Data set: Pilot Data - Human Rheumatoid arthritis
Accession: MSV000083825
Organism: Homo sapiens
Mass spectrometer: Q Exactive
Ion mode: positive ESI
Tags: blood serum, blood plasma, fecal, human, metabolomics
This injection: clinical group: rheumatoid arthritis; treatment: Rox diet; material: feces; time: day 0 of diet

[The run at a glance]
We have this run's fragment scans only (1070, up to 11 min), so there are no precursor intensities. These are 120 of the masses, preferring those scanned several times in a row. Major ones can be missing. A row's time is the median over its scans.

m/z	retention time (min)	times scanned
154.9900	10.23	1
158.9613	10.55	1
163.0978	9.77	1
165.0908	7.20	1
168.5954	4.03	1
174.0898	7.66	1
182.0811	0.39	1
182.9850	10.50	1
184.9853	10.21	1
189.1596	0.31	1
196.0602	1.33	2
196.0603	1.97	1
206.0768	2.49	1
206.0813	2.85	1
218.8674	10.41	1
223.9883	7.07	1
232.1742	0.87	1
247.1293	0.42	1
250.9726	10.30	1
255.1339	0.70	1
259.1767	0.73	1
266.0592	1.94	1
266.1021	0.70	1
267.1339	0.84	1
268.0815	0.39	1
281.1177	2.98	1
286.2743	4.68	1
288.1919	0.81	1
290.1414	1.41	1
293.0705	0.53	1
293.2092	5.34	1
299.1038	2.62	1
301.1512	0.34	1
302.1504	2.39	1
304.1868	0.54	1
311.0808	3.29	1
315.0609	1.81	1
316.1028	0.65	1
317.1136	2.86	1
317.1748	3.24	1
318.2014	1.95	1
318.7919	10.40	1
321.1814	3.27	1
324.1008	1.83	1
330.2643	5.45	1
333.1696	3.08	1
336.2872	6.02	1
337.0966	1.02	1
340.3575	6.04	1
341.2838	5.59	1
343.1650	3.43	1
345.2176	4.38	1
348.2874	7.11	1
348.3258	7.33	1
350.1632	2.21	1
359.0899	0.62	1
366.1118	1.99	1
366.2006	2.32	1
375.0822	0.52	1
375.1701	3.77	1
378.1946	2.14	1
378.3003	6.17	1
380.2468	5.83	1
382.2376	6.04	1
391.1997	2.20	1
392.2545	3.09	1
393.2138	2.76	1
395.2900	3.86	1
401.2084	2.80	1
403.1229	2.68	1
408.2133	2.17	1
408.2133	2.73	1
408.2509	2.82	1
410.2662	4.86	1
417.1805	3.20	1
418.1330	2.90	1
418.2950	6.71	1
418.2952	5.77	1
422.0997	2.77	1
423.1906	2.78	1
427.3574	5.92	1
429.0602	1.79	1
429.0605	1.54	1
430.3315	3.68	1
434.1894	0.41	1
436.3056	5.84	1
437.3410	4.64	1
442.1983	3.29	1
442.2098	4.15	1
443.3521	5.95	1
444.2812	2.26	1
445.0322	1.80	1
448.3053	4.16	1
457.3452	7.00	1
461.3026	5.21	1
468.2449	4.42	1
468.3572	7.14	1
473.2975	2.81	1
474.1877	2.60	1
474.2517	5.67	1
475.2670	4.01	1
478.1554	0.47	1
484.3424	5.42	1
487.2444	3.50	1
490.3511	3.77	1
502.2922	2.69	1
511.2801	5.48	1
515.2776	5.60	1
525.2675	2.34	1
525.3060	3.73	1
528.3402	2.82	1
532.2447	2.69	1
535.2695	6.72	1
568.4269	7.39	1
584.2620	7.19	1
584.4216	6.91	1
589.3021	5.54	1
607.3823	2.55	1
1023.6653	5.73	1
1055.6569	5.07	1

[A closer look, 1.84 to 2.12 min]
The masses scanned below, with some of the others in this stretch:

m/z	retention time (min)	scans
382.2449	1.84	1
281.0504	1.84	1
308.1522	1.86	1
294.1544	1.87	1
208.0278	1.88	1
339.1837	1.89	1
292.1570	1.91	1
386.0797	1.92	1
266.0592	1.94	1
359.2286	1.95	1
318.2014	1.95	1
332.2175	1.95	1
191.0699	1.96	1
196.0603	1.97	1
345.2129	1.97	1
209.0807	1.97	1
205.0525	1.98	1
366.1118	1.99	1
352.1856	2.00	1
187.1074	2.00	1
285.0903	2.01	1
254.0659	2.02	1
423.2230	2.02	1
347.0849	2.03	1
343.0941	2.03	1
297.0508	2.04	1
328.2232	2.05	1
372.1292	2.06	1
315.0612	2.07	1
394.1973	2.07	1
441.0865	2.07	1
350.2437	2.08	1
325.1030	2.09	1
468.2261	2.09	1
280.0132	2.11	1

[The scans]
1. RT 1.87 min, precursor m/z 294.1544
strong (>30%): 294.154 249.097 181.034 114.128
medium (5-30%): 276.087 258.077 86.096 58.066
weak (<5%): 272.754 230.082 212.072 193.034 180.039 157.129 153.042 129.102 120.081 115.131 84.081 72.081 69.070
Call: Best ion formula, uncertain: C16H23ClN3+. The selected precursor is its M+2 isotope peak.

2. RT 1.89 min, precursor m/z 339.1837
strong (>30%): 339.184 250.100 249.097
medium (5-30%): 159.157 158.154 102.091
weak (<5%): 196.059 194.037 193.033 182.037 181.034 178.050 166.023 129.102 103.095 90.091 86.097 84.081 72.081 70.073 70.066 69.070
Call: Low-mass fragments fit 158.154 C9H20NO+, 102.091 C5H12NO+. No confident formula. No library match.

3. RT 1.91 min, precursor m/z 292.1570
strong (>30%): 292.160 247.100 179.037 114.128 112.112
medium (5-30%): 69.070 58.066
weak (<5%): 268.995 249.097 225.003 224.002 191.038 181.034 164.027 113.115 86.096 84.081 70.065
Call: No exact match. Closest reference: Cletoquine, CC(CCCNCCO)Nc1ccnc2cc(Cl)ccc12 ([M+H]+ 308.1524), shifted by -15.9949 (-O). Formula C16H22ClN3, [M+H]+. Reads as one oxygen fewer (a deoxy form). The formula is firmer than the structure.
Peak formulas, by exact mass:
  58.066 C3H8N+
  69.070 C5H9+
  70.065 C4H8N+
  84.081 C5H10N+
  86.096 C5H12N+
  112.112 C7H14N+
  114.128 C7H16N+
  164.027 C9H7ClN+
  179.037 C9H8ClN2+
  191.038 C10H8ClN2+
  247.100 C14H16ClN2+ (loss of C2H7N)
  292.160 C16H23ClN3+ precursor

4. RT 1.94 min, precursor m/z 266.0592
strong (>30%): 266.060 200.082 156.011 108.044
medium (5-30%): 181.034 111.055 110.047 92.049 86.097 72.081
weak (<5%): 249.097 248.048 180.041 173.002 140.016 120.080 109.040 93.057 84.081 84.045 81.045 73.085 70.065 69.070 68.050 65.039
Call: Likely formula C11H11N3O3S ([M+H]+, ion C11H12N3O3S+). Likely class: Benzene and substituted derivatives.
Ranked candidates for C11H11N3O3S [M+H]+:
  36% 5-Hydroxysulfapyridine, Nc1ccc(S(=O)(=O)Nc2ccc(O)cn2)cc1
  5% Nc1ccc(S(=O)(=O)Nc2ncccc2O)cc1 (in silico)
  59% none of these
Peak formulas, by exact mass:
  92.049 C6H6N+
  108.044 C6H6NO+
  110.047 C5H6N2O+•
  111.055 C5H7N2O+
  156.011 C6H6NO2S+
  173.002 C5H5N2O3S+ (loss of C6H7N)
  200.082 C11H10N3O+ (loss of H2O2S)
  266.060 C11H12N3O3S+ precursor

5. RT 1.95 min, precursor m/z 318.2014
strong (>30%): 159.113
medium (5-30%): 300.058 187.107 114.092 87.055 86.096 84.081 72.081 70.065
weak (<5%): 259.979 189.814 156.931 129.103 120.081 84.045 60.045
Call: Likely formula C14H27N3O5 ([M+H]+, ion C14H28N3O5+). Likely class: Carboxylic acids and derivatives.
Ranked candidates for C14H27N3O5 [M+H]+:
  15% Ser-Val-Leu, CC(C)CC(NC(=O)C(NC(=O)C(N)CO)C(C)C)C(=O)O
  12% Ser-Val-Ile, CCC(C)C(NC(=O)C(NC(=O)C(N)CO)C(C)C)C(=O)O
  73% none of these
Peak formulas, by exact mass:
  70.065 C4H8N+
  72.081 C4H10N+
  84.081 C5H10N+
  86.096 C5H12N+
  87.055 C3H7N2O+
  114.092 C6H12NO+
  120.081 C8H10N+
  159.113 C7H15N2O2+
  187.107 C8H15N2O3+

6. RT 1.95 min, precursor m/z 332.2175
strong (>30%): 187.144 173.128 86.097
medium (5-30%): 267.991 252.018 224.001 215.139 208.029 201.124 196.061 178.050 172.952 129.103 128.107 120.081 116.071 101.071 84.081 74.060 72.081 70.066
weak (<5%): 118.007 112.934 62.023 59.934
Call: Likely formula C15H29N3O5 ([M+H]+, ion C15H30N3O5+).
Ranked candidates for C15H29N3O5 [M+H]+:
  20% Thr-Val-Leu, CC(C)CC(NC(=O)C(NC(=O)C(N)C(C)O)C(C)C)C(=O)O
  14% Thr-Val-Ile, CCC(C)C(NC(=O)C(NC(=O)C(N)C(C)O)C(C)C)C(=O)O
  66% none of these
Peak formulas, by exact mass:
  70.066 C4H8N+
  72.081 C4H10N+
  74.060 C3H8NO+
  84.081 C5H10N+
  86.097 C5H12N+
  101.071 C4H9N2O+
  116.071 C5H10NO2+
  120.081 C8H10N+
  128.107 C7H14NO+
  129.103 C6H13N2O+
  173.128 C8H17N2O2+
  178.050 C9H8NO3+
  187.144 C9H19N2O2+
  201.124 C9H17N2O3+
  215.139 C10H19N2O3+

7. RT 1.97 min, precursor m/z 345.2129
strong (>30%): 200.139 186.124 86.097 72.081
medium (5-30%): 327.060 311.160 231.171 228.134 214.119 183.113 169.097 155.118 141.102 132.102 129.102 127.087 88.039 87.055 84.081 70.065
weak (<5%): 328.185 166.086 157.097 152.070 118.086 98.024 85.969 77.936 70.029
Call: Likely formula C15H28N4O5 ([M+H]+, ion C15H29N4O5+).
Ranked candidates for C15H28N4O5 [M+H]+:
  11% Asn-Val-Ile, CCC(C)C(NC(=O)C(NC(=O)C(N)CC(N)=O)C(C)C)C(=O)O
  5% Asn-Val-Leu, CC(C)CC(NC(=O)C(NC(=O)C(N)CC(N)=O)C(C)C)C(=O)O
  84% none of these
Peak formulas, by exact mass:
  70.065 C4H8N+
  72.081 C4H10N+
  84.081 C5H10N+
  86.097 C5H12N+
  87.055 C3H7N2O+
  88.039 C3H6NO2+
  118.086 C5H12NO2+
  127.087 C6H11N2O+
  129.102 C6H13N2O+
  132.102 C6H14NO2+
  141.102 C7H13N2O+
  155.118 C8H15N2O+
  166.086 C9H12NO2+
  169.097 C8H13N2O2+
  183.113 C9H15N2O2+
  186.124 C8H16N3O2+
  200.139 C9H18N3O2+
  214.119 C9H16N3O3+
  228.134 C10H18N3O3+
  231.171 C11H23N2O3+

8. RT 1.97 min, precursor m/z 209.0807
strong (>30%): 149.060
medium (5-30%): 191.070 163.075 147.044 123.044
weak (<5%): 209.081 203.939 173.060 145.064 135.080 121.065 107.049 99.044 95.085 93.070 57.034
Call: Composition C11H13O4+; not identified further.
Peak formulas, by exact mass:
  123.044 C7H7O2+ (loss of C4H6O2)
  147.044 C9H7O2+ (loss of C2H6O2)
  149.060 C9H9O2+ (loss of C2H4O2)
  163.075 C10H11O2+ (loss of CH2O2)
  191.070 C11H11O3+ (loss of H2O)
  209.081 C11H13O4+ precursor

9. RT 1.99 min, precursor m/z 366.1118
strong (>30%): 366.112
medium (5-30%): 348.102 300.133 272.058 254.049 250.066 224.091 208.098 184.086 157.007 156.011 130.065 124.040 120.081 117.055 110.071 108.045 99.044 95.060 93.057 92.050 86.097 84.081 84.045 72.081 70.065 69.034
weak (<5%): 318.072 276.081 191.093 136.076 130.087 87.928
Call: Best ion formula, uncertain: C16H20N3O5S+.
Peak formulas, by exact mass:
  69.034 C4H5O+
  70.065 C4H8N+
  72.081 C4H10N+
  84.045 C4H6NO+
  84.081 C5H10N+
  86.097 C5H12N+
  92.050 C6H6N+
  93.057 C6H7N+•
  95.060 C5H7N2+
  99.044 C5H7O2+
  108.045 C6H6NO+
  110.071 C5H8N3+
  117.055 C5H9O3+
  120.081 C8H10N+
  124.040 C6H6NO2+
  130.065 C9H8N+
  130.087 C6H12NO2+
  136.076 C8H10NO+
  156.011 C6H6NO2S+
  157.007 C5H5N2O2S+
  184.086 C11H10N3+
  208.098 C11H14NO3+
  224.091 C11H14NO4+
  250.066 C13H14O3S+•
  254.049 C11H12NO4S+
  272.058 C11H14NO5S+ (loss of C5H6N2)
  276.081 C15H16O3S+•
  348.102 C16H18N3O4S+ (loss of H2O)
  366.112 C16H20N3O5S+ precursor

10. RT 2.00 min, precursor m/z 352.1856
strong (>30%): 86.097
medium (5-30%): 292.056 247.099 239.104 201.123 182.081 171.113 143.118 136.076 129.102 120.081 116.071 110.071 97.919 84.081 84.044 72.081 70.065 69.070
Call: Likely formula C17H25N3O5 ([M+H]+, ion C17H26N3O5+). Likely class: Polypeptides.
Ranked candidates for C17H25N3O5 [M+H]+:
  47% Ile-Gly-Tyr, CCC(C)C(N)C(=O)NCC(=O)NC(Cc1ccc(O)cc1)C(=O)O
  5% Gly-Leu-Tyr, CC(C)CC(NC(=O)CN)C(=O)NC(Cc1ccc(O)cc1)C(=O)O
  3% Leu-Gly-Tyr, CC(C)CC(N)C(=O)NCC(=O)NC(Cc1ccc(O)cc1)C(=O)O
  45% none of these
Peak formulas, by exact mass:
  69.070 C5H9+
  70.065 C4H8N+
  72.081 C4H10N+
  84.044 C4H6NO+
  84.081 C5H10N+
  86.097 C5H12N+
  110.071 C5H8N3+
  116.071 C5H10NO2+
  120.081 C8H10N+
  129.102 C6H13N2O+
  136.076 C8H10NO+
  143.118 C7H15N2O+
  171.113 C8H15N2O2+
  182.081 C9H12NO3+
  201.123 C9H17N2O3+
  239.104 C11H15N2O4+

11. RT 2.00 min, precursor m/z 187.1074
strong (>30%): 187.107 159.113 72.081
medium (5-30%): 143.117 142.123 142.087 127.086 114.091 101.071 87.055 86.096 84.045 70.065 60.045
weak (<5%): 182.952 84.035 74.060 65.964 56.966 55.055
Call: Composition C8H15N2O3+; not identified further. Likely class: Carboxylic acids and derivatives.
Ranked candidates for C8H14N2O3 [M+H]+:
  27% 3-(hydroxymethyl)-6-propan-2-ylpiperazine-2,5-dione, CC(C)C1NC(=O)C(CO)NC1=O
  73% none of these
Peak formulas, by exact mass:
  60.045 C2H6NO+
  70.065 C4H8N+
  72.081 C4H10N+
  74.060 C3H8NO+
  84.045 C4H6NO+
  86.096 C5H12N+
  87.055 C3H7N2O+
  101.071 C4H9N2O+ (loss of C4H6O2)
  114.091 C6H12NO+ (loss of C2H3NO2)
  127.086 C6H11N2O+ (loss of C2H4O2)
  142.087 C7H12NO2+ (loss of CH3NO)
  143.117 C7H15N2O+ (loss of CO2)
  159.113 C7H15N2O2+ (loss of CO)
  187.107 C8H15N2O3+ precursor

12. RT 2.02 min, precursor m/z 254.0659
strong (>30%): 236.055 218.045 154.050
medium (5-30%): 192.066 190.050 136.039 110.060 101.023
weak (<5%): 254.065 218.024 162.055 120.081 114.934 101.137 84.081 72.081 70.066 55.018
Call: Likely formula C11H11NO6 ([M+H]+, ion C11H12NO6+). Likely class: Benzene and substituted derivatives.
Ranked candidates for C11H11NO6 [M+H]+:
  49% 5-(3-carboxypropanoylamino)-2-hydroxybenzoic acid, O=C(O)CCC(=O)Nc1ccc(O)c(C(=O)O)c1
  12% 4-(3-carboxypropanoylamino)-2-hydroxybenzoic acid, O=C(O)CCC(=O)Nc1ccc(C(=O)O)c(O)c1
  39% none of these
Peak formulas, by exact mass:
  101.023 C4H5O3+
  110.060 C6H8NO+
  136.039 C7H6NO2+
  154.050 C7H8NO3+
  190.050 C10H8NO3+ (loss of CH2O2 + H2O)
  192.066 C10H10NO3+ (loss of CH2O3)
  218.045 C11H8NO4+ (loss of 2 H2O)
  236.055 C11H10NO5+ (loss of H2O)
  254.065 C11H12NO6+ precursor

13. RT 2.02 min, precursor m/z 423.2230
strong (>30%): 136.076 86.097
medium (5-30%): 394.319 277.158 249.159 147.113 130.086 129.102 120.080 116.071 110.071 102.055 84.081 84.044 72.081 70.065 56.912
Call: Likely formula C20H30N4O6 ([M+H]+, ion C20H31N4O6+).
Peak formulas, by exact mass:
  70.065 C4H8N+
  72.081 C4H10N+
  84.044 C4H6NO+
  84.081 C5H10N+
  86.097 C5H12N+
  102.055 C4H8NO2+
  110.071 C5H8N3+
  116.071 C5H10NO2+
  120.080 C8H10N+
  129.102 C6H13N2O+
  130.086 C6H12NO2+
  136.076 C8H10NO+
  147.113 C6H15N2O2+
  249.159 C14H21N2O2+

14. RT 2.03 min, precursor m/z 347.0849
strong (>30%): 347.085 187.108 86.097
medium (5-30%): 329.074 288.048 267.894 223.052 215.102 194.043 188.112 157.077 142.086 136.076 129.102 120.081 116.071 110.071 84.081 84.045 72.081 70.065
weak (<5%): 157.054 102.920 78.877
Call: Likely formula C14H16N2O7 ([M+Na]+, ion C14H16N2NaO7+). Likely class: Carboxylic acids and derivatives. This ion alone may not settle the call.
Peak formulas, by exact mass:
  70.065 C4H8N+
  72.081 C4H10N+
  84.045 C4H6NO+
  84.081 C5H10N+
  86.097 C5H12N+
  116.071 C5H10NO2+
  120.081 C8H10N+
  129.102 C6H13N2O+
  136.076 C8H10NO+
  142.086 C7H12NO2+
  157.077 C10H9N2+
  194.043 C7H9NNaO4+
  288.048 C12H11NNaO6+ (loss of C2H5NO)
  329.074 C14H14N2NaO6+ (loss of H2O)
  347.085 C14H16N2NaO7+ precursor

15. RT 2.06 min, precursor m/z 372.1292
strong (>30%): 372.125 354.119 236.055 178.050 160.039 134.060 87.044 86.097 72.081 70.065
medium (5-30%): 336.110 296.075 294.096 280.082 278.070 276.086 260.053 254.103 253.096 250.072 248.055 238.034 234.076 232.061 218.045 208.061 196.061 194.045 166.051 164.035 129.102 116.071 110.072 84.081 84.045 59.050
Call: Likely formula C16H21NO9 ([M+H]+, ion C16H22NO9+).
Peak formulas, by exact mass:
  59.050 C3H7O+
  70.065 C4H8N+
  72.081 C4H10N+
  84.045 C4H6NO+
  84.081 C5H10N+
  86.097 C5H12N+
  87.044 C4H7O2+
  116.071 C5H10NO2+
  134.060 C8H8NO+
  160.039 C9H6NO2+
  164.035 C8H6NO3+
  166.051 C8H8NO3+
  178.050 C9H8NO3+
  194.045 C9H8NO4+
  196.061 C9H10NO4+
  208.061 C10H10NO4+
  234.076 C12H12NO4+
  236.055 C11H10NO5+
  238.034 C10H8NO6+
  250.072 C12H12NO5+
  254.103 C12H16NO5+
  276.086 C14H14NO5+
  280.082 C13H14NO6+ (loss of C3H8O3)
  294.096 C14H16NO6+ (loss of C2H6O3)
  354.119 C16H20NO8+ (loss of H2O)
  372.125 C16H22NO9+ precursor

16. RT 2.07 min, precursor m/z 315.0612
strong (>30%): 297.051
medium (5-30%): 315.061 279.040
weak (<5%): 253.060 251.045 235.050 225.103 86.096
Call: Likely formula C15H10N2O6 ([M+H]+, ion C15H11N2O6+).
Peak formulas, by exact mass:
  297.051 C15H9N2O5+ (loss of H2O)
  315.061 C15H11N2O6+ precursor

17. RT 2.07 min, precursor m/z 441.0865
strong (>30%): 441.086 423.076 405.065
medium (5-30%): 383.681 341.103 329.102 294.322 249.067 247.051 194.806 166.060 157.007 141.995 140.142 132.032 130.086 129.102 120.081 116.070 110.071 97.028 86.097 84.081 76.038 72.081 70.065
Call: [M+H]+ of C20H16N4O6S; best candidate, uncertain: Cc1cc(N=Nc2ccc(N=Nc3ccc(S(=O)(=O)O)cc3)cc2)cc(C(=O)O)c1O.
Peak formulas, by exact mass:
  70.065 C4H8N+
  97.028 C5H5O2+
  110.071 C5H8N3+
  120.081 C8H10N+
  141.995 C5H4NO2S+
  157.007 C5H5N2O2S+
  341.103 C20H13N4O2+
  405.065 C20H13N4O4S+ (loss of 2 H2O)
  423.076 C20H15N4O5S+ (loss of H2O)
  441.086 C20H17N4O6S+ precursor

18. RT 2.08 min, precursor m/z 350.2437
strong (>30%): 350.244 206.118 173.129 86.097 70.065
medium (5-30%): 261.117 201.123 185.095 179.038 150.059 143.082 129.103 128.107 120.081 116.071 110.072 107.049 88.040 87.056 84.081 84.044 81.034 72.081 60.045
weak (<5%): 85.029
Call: Likely formula C19H31N3O3 ([M+H]+, ion C19H32N3O3+). A better scan would help confirm this.
Ranked candidates for C19H31N3O3 [M+H]+:
  11% CCC(=O)NCCCCNCCCNC(=O)CCc1ccc(O)cc1 (in silico)
  89% none of these
Peak formulas, by exact mass:
  60.045 C2H6NO+
  70.065 C4H8N+
  72.081 C4H10N+
  81.034 C5H5O+
  84.044 C4H6NO+
  84.081 C5H10N+
  85.029 C4H5O2+
  86.097 C5H12N+
  87.056 C3H7N2O+
  88.040 C3H6NO2+
  107.049 C7H7O+
  110.072 C5H8N3+
  116.071 C5H10NO2+
  120.081 C8H10N+
  128.107 C7H14NO+
  129.103 C6H13N2O+
  143.082 C6H11N2O2+
  173.129 C8H17N2O2+
  201.123 C9H17N2O3+
  206.118 C12H16NO2+
  350.244 C19H32N3O3+ precursor

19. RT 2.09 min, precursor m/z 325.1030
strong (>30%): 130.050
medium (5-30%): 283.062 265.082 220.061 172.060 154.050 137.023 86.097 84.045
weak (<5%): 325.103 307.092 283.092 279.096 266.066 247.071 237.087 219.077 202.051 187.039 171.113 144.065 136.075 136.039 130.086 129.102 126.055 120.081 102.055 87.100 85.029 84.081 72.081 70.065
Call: Appears at about the same time as scan 14, and the two masses fit one molecule, C14H16N2O7, as [M+Na]+ there and [M+H]+ here. The ion is then C14H17N2O7+.
Ranked candidates for C14H16N2O7 [M+H]+:
  15% CC(=O)NC(CCC(=O)Nc1ccc(O)c(C(=O)O)c1)C(=O)O (in silico)
  3% CC(=O)NC(CCC(=O)Nc1cc(O)cc(C(=O)O)c1)C(=O)O (in silico)
  82% none of these
Peak formulas, by exact mass:
  84.045 C4H6NO+
  84.081 C5H10N+
  86.097 C5H12N+
  130.050 C5H8NO3+
  136.039 C7H6NO2+
  137.023 C7H5O3+
  154.050 C7H8NO3+
  172.060 C7H10NO4+
  220.061 C11H10NO4+
  265.082 C12H13N2O5+ (loss of C2H4O2)
  325.103 C14H17N2O7+ precursor

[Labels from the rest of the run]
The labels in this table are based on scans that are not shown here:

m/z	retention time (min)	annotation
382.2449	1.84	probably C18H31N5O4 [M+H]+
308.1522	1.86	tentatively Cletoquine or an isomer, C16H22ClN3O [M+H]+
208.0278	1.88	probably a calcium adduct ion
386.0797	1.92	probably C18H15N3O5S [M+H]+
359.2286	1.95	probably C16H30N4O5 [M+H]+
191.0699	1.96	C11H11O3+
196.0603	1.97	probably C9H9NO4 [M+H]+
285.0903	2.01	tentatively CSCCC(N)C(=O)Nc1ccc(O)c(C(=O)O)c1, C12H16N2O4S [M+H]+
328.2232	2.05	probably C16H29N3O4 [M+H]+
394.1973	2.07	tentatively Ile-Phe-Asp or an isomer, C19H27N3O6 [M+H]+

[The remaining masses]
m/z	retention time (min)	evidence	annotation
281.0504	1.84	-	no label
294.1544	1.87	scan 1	perhaps an isotope peak of C16H23ClN3+
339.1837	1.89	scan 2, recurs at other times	no label (perhaps background, or a peak's tail)
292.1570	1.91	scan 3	probably C16H22ClN3 [M+H]+
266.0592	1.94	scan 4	probably C11H11N3O3S [M+H]+
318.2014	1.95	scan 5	probably C14H27N3O5 [M+H]+
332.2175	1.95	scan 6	probably C15H29N3O5 [M+H]+
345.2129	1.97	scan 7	probably C15H28N4O5 [M+H]+
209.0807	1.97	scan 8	C11H13O4+
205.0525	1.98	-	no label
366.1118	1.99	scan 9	tentatively C16H20N3O5S+
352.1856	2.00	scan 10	probably C17H25N3O5 [M+H]+
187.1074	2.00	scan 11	C8H15N2O3+
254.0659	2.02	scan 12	probably C11H11NO6 [M+H]+
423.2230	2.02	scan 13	probably C20H30N4O6 [M+H]+
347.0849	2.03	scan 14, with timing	probably [M+Na]+ of the molecule that gives 325.1030 (C14H16N2O7)
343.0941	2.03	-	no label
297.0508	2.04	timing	probably [M+H-H2O]+ of the molecule that gives 315.0612 (C15H10N2O6)
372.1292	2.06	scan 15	probably C16H21NO9 [M+H]+
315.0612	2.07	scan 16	probably C15H10N2O6 [M+H]+
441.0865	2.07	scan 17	tentatively Cc1cc(N=Nc2ccc(N=Nc3ccc(S(=O)(=O)O)cc3)cc2)cc(C(=O)O)c1O, C20H16N4O6S [M+H]+
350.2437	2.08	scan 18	probably C19H31N3O3 [M+H]+
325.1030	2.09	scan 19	probably C14H16N2O7 [M+H]+
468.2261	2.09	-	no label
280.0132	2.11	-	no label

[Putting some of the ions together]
- At 2.07 min, 2 masses probably come from one molecule, C15H10N2O6: 315.0612 [M+H]+ and 297.0508 [M+H-H2O]+.
- At 2.09 min, 2 masses probably come from one molecule, C14H16N2O7: 325.1030 [M+H]+ and 347.0849 [M+Na]+.